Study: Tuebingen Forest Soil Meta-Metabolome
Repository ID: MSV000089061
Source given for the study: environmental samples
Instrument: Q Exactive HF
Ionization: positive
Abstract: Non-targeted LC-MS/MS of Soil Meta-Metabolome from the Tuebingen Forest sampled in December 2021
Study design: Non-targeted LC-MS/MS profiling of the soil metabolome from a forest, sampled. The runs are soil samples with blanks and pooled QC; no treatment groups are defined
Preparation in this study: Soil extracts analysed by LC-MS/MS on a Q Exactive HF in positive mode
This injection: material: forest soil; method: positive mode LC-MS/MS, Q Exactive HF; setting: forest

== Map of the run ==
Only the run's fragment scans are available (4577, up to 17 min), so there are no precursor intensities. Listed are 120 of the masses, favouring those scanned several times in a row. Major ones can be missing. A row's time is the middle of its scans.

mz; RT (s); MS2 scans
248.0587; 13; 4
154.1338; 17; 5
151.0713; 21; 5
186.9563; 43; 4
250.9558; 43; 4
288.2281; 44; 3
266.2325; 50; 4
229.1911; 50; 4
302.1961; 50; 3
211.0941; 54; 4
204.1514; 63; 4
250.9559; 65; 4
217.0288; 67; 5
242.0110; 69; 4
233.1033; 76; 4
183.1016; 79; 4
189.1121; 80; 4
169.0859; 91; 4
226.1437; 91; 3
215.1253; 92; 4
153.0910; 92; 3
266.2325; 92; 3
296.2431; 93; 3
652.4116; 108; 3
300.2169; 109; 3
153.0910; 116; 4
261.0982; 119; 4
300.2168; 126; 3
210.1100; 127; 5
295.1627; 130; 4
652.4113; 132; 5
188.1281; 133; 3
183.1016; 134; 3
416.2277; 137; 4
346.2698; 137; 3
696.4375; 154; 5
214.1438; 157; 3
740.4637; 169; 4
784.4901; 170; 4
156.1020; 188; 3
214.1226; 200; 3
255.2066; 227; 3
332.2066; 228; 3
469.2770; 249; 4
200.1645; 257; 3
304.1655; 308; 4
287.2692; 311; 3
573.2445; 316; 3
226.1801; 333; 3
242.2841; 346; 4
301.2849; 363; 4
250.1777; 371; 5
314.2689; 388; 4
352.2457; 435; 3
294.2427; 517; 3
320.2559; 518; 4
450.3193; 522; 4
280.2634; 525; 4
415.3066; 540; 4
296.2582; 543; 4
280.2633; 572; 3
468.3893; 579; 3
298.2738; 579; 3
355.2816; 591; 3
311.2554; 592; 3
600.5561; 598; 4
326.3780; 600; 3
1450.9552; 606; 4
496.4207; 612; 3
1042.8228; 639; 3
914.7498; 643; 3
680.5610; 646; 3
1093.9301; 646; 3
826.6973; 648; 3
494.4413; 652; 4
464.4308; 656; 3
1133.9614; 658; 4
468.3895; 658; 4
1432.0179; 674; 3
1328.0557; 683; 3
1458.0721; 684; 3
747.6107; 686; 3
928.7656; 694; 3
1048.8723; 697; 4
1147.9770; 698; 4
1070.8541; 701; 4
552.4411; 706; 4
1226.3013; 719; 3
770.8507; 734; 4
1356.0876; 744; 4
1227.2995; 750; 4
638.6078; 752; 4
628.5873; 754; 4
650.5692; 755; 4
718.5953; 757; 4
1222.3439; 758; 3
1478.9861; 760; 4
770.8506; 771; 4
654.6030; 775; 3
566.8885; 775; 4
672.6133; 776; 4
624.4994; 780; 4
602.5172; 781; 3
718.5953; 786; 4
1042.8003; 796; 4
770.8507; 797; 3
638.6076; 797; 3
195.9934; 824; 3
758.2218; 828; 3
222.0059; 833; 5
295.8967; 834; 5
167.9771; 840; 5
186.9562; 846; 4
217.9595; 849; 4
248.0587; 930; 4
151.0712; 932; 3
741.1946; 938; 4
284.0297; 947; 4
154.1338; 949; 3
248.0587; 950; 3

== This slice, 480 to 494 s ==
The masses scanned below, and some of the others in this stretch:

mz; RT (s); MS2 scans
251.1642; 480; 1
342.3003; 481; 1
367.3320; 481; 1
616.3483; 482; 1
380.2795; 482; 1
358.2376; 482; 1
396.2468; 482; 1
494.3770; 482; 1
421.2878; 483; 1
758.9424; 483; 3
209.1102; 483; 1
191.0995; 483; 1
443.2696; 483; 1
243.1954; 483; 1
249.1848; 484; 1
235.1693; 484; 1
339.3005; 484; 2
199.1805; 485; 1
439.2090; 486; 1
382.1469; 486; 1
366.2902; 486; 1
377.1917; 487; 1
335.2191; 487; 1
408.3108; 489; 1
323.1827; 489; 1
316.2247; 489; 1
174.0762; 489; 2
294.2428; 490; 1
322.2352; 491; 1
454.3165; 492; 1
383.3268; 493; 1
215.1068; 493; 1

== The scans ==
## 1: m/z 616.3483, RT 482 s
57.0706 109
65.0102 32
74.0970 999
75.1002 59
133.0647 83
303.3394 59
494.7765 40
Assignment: Low-mass fragments fit 74.0970 C4H12N+. Candidate ion formulas, none certain: C34H50NO9+, score 0.12.

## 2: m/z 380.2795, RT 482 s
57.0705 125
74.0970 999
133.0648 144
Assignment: Ion formula C22H38NO4+; adduct and structure open.
Peaks: 57.0705 = C4H9+ | 74.0970 = C4H12N+ | 133.0648 = C9H9O+

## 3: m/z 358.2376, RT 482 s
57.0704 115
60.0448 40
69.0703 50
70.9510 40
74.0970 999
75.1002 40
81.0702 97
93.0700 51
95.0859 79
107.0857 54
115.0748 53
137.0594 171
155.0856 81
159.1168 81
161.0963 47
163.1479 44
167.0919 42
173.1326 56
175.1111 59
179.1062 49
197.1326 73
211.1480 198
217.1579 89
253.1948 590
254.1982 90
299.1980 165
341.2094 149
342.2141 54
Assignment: Likely formula C22H31NO3 ([M+H]+, ion C22H32NO3+).
Peaks: 57.0704 = C4H9+ | 60.0448 = C2H6NO+ | 69.0703 = C5H9+ | 74.0970 = C4H12N+ | 81.0702 = C6H9+ | 93.0700 = C7H9+ | 95.0859 = C7H11+ | 107.0857 = C8H11+ | 115.0748 = C6H11O2+ | 137.0594 = C8H9O2+ | 155.0856 = C12H11+ | 159.1168 = C12H15+ | 161.0963 = C11H13O+ | 163.1479 = C12H19+ | 173.1326 = C13H17+ | 197.1326 = C15H17+ | 211.1480 = C16H19+

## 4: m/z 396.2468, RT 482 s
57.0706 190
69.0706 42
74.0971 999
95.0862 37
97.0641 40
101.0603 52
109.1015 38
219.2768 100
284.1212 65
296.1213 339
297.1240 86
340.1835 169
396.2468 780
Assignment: Low-mass fragments fit 101.0603 C5H9O2+, 74.0971 C4H12N+.

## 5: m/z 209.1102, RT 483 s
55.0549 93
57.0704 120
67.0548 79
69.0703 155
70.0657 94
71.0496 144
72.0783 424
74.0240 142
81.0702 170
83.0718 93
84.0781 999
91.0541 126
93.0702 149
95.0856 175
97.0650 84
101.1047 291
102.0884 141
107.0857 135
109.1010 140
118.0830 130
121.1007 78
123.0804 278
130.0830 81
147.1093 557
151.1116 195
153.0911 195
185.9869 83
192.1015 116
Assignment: Low-mass fragments fit 107.0857 C8H11+, 95.0856 C7H11+, 93.0702 C7H9+, 91.0541 C7H7+, 81.0702 C6H9+, 70.0657 C4H8N+, 69.0703 C5H9+, 67.0548 C5H7+, 57.0704 C4H9+, 55.0549 C4H7+.

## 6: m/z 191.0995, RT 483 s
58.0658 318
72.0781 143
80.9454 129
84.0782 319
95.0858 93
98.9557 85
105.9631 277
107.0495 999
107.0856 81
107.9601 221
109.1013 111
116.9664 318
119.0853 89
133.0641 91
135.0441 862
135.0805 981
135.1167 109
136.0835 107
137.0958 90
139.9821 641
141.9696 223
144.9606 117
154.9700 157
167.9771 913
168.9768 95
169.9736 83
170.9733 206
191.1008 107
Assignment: No annotation.

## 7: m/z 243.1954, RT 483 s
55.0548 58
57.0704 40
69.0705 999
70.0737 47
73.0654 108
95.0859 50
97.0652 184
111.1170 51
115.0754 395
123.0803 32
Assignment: Likely formula C14H26O3 ([M+H]+, ion C14H27O3+).
Peaks: 55.0548 = C4H7+ | 69.0705 = C5H9+ | 73.0654 = C4H9O+ | 95.0859 = C7H11+ | 97.0652 = C6H9O+ | 111.1170 = C8H15+ | 115.0754 = C6H11O2+
Structure candidates for C14H26O3 [M+H]+, most likely first: O=C(OCCCCCCCCO)C1CCCC1 (in silico): 10% | something else: 90%

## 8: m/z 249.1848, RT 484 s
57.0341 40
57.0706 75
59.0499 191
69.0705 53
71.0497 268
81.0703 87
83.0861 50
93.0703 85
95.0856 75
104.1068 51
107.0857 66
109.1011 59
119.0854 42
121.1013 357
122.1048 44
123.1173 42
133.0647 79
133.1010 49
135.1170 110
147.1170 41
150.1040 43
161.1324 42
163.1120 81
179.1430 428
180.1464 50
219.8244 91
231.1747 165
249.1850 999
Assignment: Likely formula C16H24O2 ([M+H]+, ion C16H25O2+).
Peaks: 57.0341 = C3H5O+ | 57.0706 = C4H9+ | 59.0499 = C3H7O+ | 69.0705 = C5H9+ | 71.0497 = C4H7O+ | 81.0703 = C6H9+ | 83.0861 = C6H11+ | 93.0703 = C7H9+ | 95.0856 = C7H11+ | 107.0857 = C8H11+ | 109.1011 = C8H13+ | 119.0854 = C9H11+ | 121.1013 = C9H13+ | 123.1173 = C9H15+ | 133.0647 = C9H9O+ | 133.1010 = C10H13+ | 135.1170 = C10H15+ | 147.1170 = C11H15+ | 150.1040 = C10H14O+• | 161.1324 = C12H17+ (loss of C4H8O2) | 163.1120 = C11H15O+ (loss of C5H10O) | 179.1430 = C12H19O+ (loss of C4H6O) | 231.1747 = C16H23O+ (loss of H2O) | 249.1850 = C16H25O2+ (precursor)

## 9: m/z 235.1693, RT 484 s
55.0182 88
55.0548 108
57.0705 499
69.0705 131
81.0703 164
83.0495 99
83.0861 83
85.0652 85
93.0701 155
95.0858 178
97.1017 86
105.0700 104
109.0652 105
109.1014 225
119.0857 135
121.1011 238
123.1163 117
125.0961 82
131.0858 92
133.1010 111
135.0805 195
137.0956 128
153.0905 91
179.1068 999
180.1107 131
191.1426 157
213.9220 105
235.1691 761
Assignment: Likely formula C15H22O2 ([M+H]+, ion C15H23O2+).
Peaks: 55.0182 = C3H3O+ | 55.0548 = C4H7+ | 57.0705 = C4H9+ | 69.0705 = C5H9+ | 81.0703 = C6H9+ | 83.0495 = C5H7O+ | 83.0861 = C6H11+ | 85.0652 = C5H9O+ | 93.0701 = C7H9+ | 95.0858 = C7H11+ | 97.1017 = C7H13+ | 105.0700 = C8H9+ | 109.0652 = C7H9O+ | 109.1014 = C8H13+ | 119.0857 = C9H11+ | 121.1011 = C9H13+ | 123.1163 = C9H15+ | 125.0961 = C8H13O+ | 131.0858 = C10H11+ | 133.1010 = C10H13+ | 135.0805 = C9H11O+ | 137.0956 = C9H13O+ (loss of C6H10O) | 179.1068 = C11H15O2+ (loss of C4H8) | 235.1691 = C15H23O2+ (precursor)
Structure candidates for C15H22O2 [M+H]+, most likely first: 3,5-Ditert-butyl-4-hydroxybenzaldehyde, CC(C)(C)c1cc(C=O)cc(C(C)(C)C)c1O: 45% | 5,7-ditert-butyl-1-oxaspiro[2.5]octa-4,7-dien-6-one, CC(C)(C)C1=CC2(C=C(C(C)(C)C)C1=O)CO2: 3% | something else: 52%

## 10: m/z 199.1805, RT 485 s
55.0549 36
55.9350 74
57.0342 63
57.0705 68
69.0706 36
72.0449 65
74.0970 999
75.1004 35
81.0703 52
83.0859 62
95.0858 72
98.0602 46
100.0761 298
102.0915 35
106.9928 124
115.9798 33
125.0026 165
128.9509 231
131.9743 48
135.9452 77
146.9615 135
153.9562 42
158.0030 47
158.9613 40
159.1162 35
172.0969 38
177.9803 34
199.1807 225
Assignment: Likely formula C11H22N2O ([M+H]+, ion C11H23N2O+).
Peaks: 57.0342 = C3H5O+ | 57.0705 = C4H9+ | 72.0449 = C3H6NO+ | 74.0970 = C4H12N+ | 81.0703 = C6H9+ | 83.0859 = C6H11+ | 95.0858 = C7H11+ | 98.0602 = C5H8NO+ | 100.0761 = C5H10NO+ (loss of C6H13N) | 199.1807 = C11H23N2O+ (precursor)
Structure candidates for C11H22N2O [M+H]+, most likely first: 3-cyclohexyl-1,1-diethylurea, CCN(CC)C(=O)NC1CCCCC1: 45% | something else: 55%

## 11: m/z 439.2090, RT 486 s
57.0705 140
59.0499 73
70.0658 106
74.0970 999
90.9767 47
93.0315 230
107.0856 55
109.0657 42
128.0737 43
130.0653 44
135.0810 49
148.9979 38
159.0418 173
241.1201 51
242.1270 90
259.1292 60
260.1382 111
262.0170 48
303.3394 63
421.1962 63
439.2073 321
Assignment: Low-mass fragments fit 107.0856 C8H11+, 74.0970 C4H12N+, 70.0658 C4H8N+, 57.0705 C4H9+.

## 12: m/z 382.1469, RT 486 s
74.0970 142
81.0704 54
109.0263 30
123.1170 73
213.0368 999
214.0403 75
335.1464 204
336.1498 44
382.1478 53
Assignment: Best ion formula, uncertain: C16H25NNaO8+.
Peaks: 74.0970 = C4H12N+ | 81.0704 = C6H9+ | 123.1170 = C9H15+ | 213.0368 = C7H10NaO6+ | 382.1478 = C16H25NNaO8+ (precursor)

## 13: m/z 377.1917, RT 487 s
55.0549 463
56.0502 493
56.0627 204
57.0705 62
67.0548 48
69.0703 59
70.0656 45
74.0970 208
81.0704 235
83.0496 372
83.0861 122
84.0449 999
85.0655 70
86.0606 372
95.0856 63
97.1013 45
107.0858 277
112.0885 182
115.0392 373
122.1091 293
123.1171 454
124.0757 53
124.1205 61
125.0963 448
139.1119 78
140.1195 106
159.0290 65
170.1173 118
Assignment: Low-mass fragments fit 159.0290 C6H7O5+, 139.1119 C9H15O+, 125.0963 C8H13O+, 124.0757 C7H10NO+, 123.1171 C9H15+, 115.0392 C5H7O3+, 107.0858 C8H11+, 95.0856 C7H11+, 86.0606 C4H8NO+, 85.0655 C5H9O+, 84.0449 C4H6NO+, 83.0861 C6H11+, 83.0496 C5H7O+, 81.0704 C6H9+, 74.0970 C4H12N+, 69.0703 C5H9+, 57.0705 C4H9+.

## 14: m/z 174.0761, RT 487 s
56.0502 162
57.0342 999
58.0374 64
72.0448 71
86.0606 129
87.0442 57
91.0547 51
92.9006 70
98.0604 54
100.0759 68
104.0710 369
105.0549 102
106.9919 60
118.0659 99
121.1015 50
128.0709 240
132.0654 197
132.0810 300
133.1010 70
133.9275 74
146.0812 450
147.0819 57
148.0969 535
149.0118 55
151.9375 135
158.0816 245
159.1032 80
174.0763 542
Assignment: Ion formula C7H12NO4+; adduct and structure open.
Peaks: 56.0502 = C3H6N+ | 57.0342 = C3H5O+ | 72.0448 = C3H6NO+ | 86.0606 = C4H8NO+ (loss of C3H4O3) | 87.0442 = C4H7O2+ (loss of C3H5NO2) | 98.0604 = C5H8NO+ (loss of C2H4O3) | 100.0759 = C5H10NO+ (loss of C2H2O3) | 104.0710 = C4H10NO2+ (loss of C3H2O2) | 105.0549 = C4H9O3+ (loss of C3H3NO) | 128.0709 = C6H10NO2+ (loss of CH2O2) | 132.0654 = C5H10NO3+ (loss of C2H2O) | 146.0812 = C6H12NO3+ (loss of CO) | 174.0763 = C7H12NO4+ (precursor)

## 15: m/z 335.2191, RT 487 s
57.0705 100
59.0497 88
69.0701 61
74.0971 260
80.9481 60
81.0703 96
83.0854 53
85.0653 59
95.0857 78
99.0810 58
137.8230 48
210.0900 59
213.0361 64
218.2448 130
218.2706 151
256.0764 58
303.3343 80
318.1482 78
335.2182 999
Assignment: Low-mass fragments fit 99.0810 C6H11O+, 95.0857 C7H11+, 85.0653 C5H9O+, 83.0854 C6H11+, 81.0703 C6H9+, 74.0971 C4H12N+, 69.0701 C5H9+, 59.0497 C3H7O+, 57.0705 C4H9+.

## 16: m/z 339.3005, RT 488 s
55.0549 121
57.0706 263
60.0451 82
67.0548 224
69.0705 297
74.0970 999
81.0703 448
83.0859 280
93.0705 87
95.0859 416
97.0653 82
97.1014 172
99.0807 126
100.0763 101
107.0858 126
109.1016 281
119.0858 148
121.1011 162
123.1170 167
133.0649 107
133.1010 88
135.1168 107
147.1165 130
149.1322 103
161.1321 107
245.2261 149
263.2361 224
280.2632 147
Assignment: Best ion formula, uncertain: C20H39N2O2+. Another ion of the same compound would help confirm this.
Peaks: 55.0549 = C4H7+ | 57.0706 = C4H9+ | 60.0451 = C2H6NO+ | 67.0548 = C5H7+ | 69.0705 = C5H9+ | 74.0970 = C4H12N+ | 81.0703 = C6H9+ | 83.0859 = C6H11+ | 93.0705 = C7H9+ | 95.0859 = C7H11+ | 97.0653 = C6H9O+ | 97.1014 = C7H13+ | 99.0807 = C6H11O+ | 100.0763 = C5H10NO+ | 107.0858 = C8H11+ | 109.1016 = C8H13+ | 119.0858 = C9H11+ | 121.1011 = C9H13+ | 123.1170 = C9H15+ | 133.0649 = C9H9O+ | 133.1010 = C10H13+ | 135.1168 = C10H15+ | 147.1165 = C11H15+ | 149.1322 = C11H17+ | 161.1321 = C12H17+

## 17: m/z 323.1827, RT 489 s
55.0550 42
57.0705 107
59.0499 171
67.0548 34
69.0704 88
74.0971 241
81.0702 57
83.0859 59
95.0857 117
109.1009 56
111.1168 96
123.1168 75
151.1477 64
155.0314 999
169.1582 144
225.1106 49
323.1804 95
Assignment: Best ion formula, uncertain: C16H28NaO5+.
Peaks: 55.0550 = C4H7+ | 57.0705 = C4H9+ | 59.0499 = C3H7O+ | 69.0704 = C5H9+ | 81.0702 = C6H9+ | 83.0859 = C6H11+ | 95.0857 = C7H11+ | 109.1009 = C8H13+ | 111.1168 = C8H15+ | 123.1168 = C9H15+ | 151.1477 = C11H19+ | 155.0314 = C5H8NaO4+ | 225.1106 = C10H18NaO4+ (loss of C6H10O) | 323.1804 = C16H28NaO5+ (precursor)

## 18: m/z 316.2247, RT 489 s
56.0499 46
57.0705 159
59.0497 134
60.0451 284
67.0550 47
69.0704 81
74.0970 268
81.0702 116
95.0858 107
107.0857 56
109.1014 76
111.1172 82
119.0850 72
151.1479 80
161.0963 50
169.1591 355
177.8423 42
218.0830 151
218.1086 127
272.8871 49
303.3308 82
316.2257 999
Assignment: Ion formula C18H31NNaO2+; adduct and structure open. Another ion of the same compound would help confirm this.
Peaks: 56.0499 = C3H6N+ | 57.0705 = C4H9+ | 59.0497 = C3H7O+ | 60.0451 = C2H6NO+ | 67.0550 = C5H7+ | 69.0704 = C5H9+ | 74.0970 = C4H12N+ | 81.0702 = C6H9+ | 95.0858 = C7H11+ | 107.0857 = C8H11+ | 109.1014 = C8H13+ | 111.1172 = C8H15+ | 119.0850 = C9H11+ | 151.1479 = C11H19+ | 161.0963 = C11H13O+ | 169.1591 = C11H21O+ | 316.2257 = C18H31NNaO2+ (precursor)

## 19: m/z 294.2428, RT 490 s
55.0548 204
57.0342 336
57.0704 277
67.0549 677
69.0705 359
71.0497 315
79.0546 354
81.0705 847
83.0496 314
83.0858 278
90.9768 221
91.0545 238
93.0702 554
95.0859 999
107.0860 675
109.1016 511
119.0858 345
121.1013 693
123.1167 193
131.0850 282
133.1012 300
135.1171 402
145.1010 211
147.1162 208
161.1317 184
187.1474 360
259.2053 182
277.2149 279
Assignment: Ion formula C18H32NO2+; adduct and structure open.
Peaks: 55.0548 = C4H7+ | 57.0342 = C3H5O+ | 57.0704 = C4H9+ | 67.0549 = C5H7+ | 69.0705 = C5H9+ | 71.0497 = C4H7O+ | 79.0546 = C6H7+ | 81.0705 = C6H9+ | 83.0496 = C5H7O+ | 83.0858 = C6H11+ | 91.0545 = C7H7+ | 93.0702 = C7H9+ | 95.0859 = C7H11+ | 107.0860 = C8H11+ | 109.1016 = C8H13+ | 119.0858 = C9H11+ | 121.1013 = C9H13+ | 123.1167 = C9H15+ | 131.0850 = C10H11+ | 133.1012 = C10H13+ | 135.1171 = C10H15+ | 145.1010 = C11H13+

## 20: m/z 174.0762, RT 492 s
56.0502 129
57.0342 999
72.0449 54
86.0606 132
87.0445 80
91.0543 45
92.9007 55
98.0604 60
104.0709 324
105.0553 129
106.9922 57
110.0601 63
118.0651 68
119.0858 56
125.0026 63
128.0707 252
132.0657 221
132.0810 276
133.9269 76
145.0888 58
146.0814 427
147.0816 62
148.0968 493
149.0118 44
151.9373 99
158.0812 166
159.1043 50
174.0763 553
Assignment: Ion formula C7H12NO4+; adduct and structure open.
Peaks: 56.0502 = C3H6N+ | 57.0342 = C3H5O+ | 72.0449 = C3H6NO+ | 86.0606 = C4H8NO+ (loss of C3H4O3) | 87.0445 = C4H7O2+ (loss of C3H5NO2) | 98.0604 = C5H8NO+ (loss of C2H4O3) | 104.0709 = C4H10NO2+ (loss of C3H2O2) | 105.0553 = C4H9O3+ (loss of C3H3NO) | 110.0601 = C6H8NO+ (loss of CH2O2 + H2O) | 128.0707 = C6H10NO2+ (loss of CH2O2) | 132.0657 = C5H10NO3+ (loss of C2H2O) | 146.0814 = C6H12NO3+ (loss of CO) | 174.0763 = C7H12NO4+ (precursor)

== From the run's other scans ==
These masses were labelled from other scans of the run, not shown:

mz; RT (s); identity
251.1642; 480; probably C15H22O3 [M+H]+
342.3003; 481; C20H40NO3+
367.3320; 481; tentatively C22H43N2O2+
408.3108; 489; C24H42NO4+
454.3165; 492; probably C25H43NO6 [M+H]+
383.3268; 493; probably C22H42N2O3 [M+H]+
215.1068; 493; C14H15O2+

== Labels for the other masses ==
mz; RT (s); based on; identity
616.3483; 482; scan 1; no label
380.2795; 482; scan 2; C22H38NO4+
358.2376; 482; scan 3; probably C22H31NO3 [M+H]+
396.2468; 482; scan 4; no label
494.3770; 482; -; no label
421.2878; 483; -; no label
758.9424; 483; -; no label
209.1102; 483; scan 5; no label
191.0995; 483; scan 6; no label
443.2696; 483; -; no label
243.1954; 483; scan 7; probably C14H26O3 [M+H]+
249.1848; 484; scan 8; probably C16H24O2 [M+H]+
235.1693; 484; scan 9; probably C15H22O2 [M+H]+
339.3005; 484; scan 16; tentatively C20H39N2O2+
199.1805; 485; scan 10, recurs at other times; probably C11H22N2O [M+H]+ (perhaps background, or a peak's tail)
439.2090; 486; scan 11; no label
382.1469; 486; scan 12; tentatively C16H25NNaO8+
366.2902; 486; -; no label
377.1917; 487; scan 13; no label
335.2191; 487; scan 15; no label
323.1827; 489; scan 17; tentatively C16H28NaO5+
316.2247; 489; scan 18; probably C18H31NNaO2+
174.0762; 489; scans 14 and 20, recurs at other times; C7H12NO4+ (perhaps background, or a peak's tail)
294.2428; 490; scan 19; C18H32NO2+
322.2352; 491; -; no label